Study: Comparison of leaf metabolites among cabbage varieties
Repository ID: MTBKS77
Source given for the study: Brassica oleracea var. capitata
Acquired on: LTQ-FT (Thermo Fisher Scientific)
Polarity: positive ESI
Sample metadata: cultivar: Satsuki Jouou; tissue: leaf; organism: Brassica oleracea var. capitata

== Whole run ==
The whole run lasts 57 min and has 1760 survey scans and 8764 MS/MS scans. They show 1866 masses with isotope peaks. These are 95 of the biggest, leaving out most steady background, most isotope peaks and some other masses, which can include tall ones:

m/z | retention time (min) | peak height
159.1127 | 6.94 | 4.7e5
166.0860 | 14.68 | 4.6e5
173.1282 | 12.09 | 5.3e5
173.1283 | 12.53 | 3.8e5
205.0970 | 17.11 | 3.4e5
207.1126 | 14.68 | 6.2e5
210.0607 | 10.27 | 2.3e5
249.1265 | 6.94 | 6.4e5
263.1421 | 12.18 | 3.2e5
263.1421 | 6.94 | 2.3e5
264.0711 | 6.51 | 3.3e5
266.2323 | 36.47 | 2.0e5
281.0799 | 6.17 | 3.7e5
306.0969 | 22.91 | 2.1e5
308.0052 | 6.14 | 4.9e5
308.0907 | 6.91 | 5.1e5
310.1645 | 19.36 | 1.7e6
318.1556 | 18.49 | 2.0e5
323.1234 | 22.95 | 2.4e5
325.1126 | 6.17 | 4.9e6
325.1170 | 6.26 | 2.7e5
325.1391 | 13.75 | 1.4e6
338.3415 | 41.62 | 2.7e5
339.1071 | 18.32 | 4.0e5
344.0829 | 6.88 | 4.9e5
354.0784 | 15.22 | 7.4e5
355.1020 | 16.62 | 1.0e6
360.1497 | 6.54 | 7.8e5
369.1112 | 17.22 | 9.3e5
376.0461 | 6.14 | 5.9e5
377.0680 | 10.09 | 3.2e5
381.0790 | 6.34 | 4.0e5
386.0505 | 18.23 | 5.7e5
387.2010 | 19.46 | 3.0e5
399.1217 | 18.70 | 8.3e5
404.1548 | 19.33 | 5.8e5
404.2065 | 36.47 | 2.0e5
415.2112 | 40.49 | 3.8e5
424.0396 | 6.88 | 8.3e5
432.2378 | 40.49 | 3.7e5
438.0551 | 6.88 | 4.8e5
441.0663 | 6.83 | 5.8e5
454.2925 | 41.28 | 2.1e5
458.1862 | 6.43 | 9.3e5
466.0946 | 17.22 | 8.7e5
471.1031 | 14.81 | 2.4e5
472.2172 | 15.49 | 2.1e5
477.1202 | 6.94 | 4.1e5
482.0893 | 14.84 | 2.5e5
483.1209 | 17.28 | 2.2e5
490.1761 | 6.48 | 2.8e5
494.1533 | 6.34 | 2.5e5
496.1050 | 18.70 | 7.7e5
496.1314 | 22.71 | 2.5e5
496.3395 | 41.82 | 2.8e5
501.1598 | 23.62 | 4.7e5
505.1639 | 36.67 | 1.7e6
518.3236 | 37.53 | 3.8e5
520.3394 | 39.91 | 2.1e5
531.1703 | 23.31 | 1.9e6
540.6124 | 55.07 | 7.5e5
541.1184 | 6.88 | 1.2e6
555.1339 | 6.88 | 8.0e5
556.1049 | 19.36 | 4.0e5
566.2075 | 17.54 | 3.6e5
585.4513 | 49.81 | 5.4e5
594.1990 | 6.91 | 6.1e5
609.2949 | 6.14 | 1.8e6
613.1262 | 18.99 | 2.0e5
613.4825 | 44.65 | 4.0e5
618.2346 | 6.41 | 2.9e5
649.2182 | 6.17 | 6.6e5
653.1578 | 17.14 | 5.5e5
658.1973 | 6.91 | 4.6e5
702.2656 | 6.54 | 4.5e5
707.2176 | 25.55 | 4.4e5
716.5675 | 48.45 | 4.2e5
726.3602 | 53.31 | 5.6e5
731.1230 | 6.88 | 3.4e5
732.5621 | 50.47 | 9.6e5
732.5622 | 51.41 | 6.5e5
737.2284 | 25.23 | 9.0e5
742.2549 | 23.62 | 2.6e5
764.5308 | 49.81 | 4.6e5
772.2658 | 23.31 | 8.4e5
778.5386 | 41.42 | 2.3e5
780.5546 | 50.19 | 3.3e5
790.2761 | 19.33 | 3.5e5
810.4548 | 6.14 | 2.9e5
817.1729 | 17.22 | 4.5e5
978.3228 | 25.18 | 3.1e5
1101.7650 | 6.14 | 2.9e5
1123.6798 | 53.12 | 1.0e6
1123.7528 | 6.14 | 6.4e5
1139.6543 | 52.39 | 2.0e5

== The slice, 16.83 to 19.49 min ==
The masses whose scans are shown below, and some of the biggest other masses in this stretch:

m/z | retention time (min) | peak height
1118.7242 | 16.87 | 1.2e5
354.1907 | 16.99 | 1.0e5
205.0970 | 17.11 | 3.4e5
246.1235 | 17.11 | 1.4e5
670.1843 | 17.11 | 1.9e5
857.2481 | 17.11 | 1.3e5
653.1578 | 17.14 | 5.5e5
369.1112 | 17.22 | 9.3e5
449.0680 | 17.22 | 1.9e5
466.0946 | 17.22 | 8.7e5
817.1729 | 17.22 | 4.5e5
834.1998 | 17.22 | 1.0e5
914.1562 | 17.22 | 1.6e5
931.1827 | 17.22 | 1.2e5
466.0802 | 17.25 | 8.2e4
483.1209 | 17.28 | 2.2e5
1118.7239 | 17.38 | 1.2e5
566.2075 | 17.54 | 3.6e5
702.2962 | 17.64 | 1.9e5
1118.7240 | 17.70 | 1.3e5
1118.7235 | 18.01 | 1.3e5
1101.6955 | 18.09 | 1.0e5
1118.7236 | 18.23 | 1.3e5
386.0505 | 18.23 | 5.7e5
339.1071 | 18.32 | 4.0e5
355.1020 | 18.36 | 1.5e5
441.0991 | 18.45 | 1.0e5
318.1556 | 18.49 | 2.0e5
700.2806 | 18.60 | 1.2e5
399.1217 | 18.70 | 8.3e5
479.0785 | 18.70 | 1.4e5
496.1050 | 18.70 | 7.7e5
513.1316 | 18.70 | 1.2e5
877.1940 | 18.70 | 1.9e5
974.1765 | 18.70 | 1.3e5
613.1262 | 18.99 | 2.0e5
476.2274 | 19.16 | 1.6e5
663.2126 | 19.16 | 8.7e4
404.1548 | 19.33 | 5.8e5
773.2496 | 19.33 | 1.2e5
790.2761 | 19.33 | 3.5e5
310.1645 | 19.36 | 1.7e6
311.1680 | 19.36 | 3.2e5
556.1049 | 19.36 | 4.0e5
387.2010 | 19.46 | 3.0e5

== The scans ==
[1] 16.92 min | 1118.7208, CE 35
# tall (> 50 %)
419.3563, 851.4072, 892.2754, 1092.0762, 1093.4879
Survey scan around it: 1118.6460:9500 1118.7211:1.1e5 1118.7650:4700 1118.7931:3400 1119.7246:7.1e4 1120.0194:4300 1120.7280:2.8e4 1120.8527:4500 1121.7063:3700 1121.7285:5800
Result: Tentative composition C60H96N9O11+. This ion alone may not settle the call. Much of the strong signal is not assigned to this ion.

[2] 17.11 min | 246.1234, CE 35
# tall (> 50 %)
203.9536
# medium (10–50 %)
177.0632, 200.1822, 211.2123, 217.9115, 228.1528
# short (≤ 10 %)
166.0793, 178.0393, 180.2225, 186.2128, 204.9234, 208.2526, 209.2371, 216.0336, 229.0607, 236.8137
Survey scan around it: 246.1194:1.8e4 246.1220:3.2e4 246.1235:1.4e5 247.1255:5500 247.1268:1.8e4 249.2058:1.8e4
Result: Tentative composition C13H16N3O2+. This scan alone may not settle the call. Much of the strong signal is not assigned to this ion.

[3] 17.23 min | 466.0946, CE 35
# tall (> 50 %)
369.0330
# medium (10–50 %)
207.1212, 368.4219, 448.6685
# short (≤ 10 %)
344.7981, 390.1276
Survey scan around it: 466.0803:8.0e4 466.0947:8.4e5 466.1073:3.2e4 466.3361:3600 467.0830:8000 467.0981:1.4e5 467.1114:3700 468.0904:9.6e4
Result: Likely inorganic or metal-containing ion. This scan alone may not settle the call.

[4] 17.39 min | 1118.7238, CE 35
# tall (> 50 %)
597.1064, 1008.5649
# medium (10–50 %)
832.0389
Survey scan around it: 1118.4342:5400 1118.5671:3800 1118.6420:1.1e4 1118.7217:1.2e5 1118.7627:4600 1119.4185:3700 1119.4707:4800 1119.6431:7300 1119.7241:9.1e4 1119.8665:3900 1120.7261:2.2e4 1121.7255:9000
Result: Tentative composition C60H96N9O11+. This ion alone may not settle the call. Much of the strong signal is not assigned to this ion.

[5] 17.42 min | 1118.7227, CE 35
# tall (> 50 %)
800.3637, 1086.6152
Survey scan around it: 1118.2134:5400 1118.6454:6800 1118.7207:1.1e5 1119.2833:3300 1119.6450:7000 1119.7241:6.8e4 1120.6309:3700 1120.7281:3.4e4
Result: Tentative composition C60H96N9O11+. This ion alone may not settle the call. Much of the strong signal is not assigned to this ion.

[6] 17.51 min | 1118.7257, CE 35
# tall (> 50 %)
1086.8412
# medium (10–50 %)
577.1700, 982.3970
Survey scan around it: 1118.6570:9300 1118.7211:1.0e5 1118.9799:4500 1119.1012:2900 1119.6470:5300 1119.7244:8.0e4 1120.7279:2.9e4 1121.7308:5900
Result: Tentative composition C60H96N9O11+. This ion alone may not settle the call. Much of the strong signal is not assigned to this ion.

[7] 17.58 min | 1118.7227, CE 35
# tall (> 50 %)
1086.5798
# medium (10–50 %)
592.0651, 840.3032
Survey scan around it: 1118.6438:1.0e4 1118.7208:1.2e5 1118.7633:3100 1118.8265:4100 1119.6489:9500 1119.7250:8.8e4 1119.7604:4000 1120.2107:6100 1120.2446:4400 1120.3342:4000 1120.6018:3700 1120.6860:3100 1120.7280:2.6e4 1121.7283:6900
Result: Tentative composition C60H96N9O11+. This ion alone may not settle the call. Much of the strong signal is not assigned to this ion.

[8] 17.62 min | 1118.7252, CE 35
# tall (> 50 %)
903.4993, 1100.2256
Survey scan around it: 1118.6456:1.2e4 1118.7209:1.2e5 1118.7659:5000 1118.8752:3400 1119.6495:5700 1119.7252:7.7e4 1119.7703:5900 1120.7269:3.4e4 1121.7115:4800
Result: Tentative composition C60H96N9O11+. This ion alone may not settle the call.
Fragment ions:
  903.4993 C47H67N8O10+

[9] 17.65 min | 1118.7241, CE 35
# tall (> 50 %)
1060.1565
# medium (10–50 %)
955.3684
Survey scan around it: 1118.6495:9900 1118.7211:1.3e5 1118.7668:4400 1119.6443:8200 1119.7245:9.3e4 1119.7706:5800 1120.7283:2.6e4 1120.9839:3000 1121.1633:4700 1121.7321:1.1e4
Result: Tentative composition C60H96N9O11+. This ion alone may not settle the call. Much of the strong signal is not assigned to this ion.

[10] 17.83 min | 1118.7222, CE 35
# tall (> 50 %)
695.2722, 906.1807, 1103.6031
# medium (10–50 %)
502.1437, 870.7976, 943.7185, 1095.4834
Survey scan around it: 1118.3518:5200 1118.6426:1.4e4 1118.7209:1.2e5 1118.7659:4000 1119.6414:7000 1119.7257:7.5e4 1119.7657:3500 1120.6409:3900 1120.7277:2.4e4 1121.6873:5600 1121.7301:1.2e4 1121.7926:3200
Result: Tentative composition C60H96N9O11+. This ion alone may not settle the call. Much of the strong signal is not assigned to this ion.

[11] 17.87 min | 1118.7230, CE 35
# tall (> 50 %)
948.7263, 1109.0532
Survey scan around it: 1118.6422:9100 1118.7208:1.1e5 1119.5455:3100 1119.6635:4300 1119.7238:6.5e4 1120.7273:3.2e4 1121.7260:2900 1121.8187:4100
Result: Tentative composition C60H96N9O11+. This ion alone may not settle the call.

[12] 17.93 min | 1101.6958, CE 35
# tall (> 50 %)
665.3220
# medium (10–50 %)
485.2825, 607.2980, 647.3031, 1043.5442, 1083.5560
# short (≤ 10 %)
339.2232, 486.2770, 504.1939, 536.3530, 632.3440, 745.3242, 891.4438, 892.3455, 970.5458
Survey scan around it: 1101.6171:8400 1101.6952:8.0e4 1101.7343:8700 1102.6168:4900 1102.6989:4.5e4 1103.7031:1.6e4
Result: Tentatively Aureobasidin A, CCC(C)C1NC(=O)C2CCCN2C(=O)C(Cc2ccccc2)N(C)C(=O)C(Cc2ccccc2)NC(=O)C(C(C)C)N(C)C(=O)C(C(C)CC)OC(=O)C(C(C)(C)O)N(C)C(=O)C(CC(C)C)NC(=O)C(C(C)C)N(C)C1=O or a related isomer (C60H92N8O11, [M+H]+). This scan alone may not settle the call.
Fragment ions:
  970.5458 C54H76N5O11+

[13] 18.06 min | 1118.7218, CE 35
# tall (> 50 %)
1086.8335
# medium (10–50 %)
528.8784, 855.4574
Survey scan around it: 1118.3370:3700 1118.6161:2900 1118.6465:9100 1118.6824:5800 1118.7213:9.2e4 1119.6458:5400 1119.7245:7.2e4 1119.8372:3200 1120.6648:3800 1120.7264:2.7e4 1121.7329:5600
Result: Tentative composition C60H96N9O11+. This ion alone may not settle the call. Much of the strong signal is not assigned to this ion.

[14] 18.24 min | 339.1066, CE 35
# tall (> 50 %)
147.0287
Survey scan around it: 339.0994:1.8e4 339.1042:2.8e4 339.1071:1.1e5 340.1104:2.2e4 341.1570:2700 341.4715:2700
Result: Likely siloxane background ion. This scan alone may not settle the call.

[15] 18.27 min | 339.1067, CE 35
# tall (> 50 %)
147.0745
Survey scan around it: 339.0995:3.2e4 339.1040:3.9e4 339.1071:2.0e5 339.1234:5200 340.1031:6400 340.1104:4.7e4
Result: Likely siloxane background ion. This scan alone may not settle the call.

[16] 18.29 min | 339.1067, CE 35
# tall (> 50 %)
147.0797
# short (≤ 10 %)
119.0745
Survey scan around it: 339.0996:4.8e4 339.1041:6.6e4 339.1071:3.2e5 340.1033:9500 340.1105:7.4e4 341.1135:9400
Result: Likely siloxane background ion. This scan alone may not settle the call.

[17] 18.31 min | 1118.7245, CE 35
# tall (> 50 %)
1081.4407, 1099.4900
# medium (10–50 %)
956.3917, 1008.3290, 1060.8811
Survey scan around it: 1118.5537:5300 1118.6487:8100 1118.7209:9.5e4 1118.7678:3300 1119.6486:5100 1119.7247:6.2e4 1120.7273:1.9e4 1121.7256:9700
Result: Tentative composition C60H96N9O11+. This ion alone may not settle the call. Much of the strong signal is not assigned to this ion.

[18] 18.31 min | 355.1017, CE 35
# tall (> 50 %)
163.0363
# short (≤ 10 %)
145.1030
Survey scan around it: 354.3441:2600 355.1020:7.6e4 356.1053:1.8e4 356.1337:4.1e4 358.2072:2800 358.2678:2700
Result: The ion is C16H19O9+. This scan alone may not settle the call. Much of the strong signal is not assigned to this ion.

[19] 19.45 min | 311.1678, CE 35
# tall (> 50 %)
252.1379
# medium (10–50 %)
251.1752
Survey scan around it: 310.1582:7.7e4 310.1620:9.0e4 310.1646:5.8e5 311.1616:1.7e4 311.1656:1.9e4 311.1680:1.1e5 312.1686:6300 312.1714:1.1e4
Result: [M]+ of C16H24NO5; best candidate, uncertain: Sinapine, COc1cc(C=CC(=O)OCC[N+](C)(C)C)cc(OC)c1O. The selected precursor is its M+1 isotope peak.

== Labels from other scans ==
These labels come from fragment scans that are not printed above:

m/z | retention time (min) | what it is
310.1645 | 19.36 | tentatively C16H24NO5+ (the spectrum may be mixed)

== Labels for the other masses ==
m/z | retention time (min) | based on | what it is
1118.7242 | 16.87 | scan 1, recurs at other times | tentatively C60H96N9O11+ (the spectrum may be mixed) (perhaps background, or a peak's tail)
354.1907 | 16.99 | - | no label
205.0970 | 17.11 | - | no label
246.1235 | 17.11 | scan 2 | tentatively C13H16N3O2+ (the spectrum may be mixed)
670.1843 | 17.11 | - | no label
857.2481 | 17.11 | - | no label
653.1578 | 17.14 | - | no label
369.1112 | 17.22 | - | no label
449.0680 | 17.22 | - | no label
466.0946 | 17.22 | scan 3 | probably an inorganic or metal-containing ion
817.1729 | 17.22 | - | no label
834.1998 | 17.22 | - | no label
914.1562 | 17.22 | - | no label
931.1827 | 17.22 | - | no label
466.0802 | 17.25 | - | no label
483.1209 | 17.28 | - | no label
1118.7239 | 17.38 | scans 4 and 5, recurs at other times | tentatively C60H96N9O11+ (the spectrum may be mixed) (perhaps background, or a peak's tail)
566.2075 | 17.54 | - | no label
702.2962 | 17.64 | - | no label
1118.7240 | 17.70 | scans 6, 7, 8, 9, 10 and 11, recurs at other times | tentatively C60H96N9O11+ (the spectrum may be mixed) (perhaps background, or a peak's tail)
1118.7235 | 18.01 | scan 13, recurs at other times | tentatively C60H96N9O11+ (the spectrum may be mixed) (perhaps background, or a peak's tail)
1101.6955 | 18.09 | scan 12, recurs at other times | tentatively Aureobasidin A or an isomer, C60H92N8O11 [M+H]+ (perhaps background, or a peak's tail)
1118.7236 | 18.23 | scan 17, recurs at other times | tentatively C60H96N9O11+ (the spectrum may be mixed) (perhaps background, or a peak's tail)
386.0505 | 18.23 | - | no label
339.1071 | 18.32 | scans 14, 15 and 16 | probably a siloxane background ion
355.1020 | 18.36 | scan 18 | probably C16H19O9+ (the spectrum may be mixed)
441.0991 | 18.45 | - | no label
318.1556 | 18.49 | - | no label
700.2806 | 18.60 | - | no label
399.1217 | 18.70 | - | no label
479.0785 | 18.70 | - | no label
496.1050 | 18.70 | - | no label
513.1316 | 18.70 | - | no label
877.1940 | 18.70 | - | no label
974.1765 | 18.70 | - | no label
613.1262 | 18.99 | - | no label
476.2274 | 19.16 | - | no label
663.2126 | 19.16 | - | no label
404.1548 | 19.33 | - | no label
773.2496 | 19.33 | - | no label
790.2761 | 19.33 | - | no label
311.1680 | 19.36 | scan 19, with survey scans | probably an isotope peak of 310.1645
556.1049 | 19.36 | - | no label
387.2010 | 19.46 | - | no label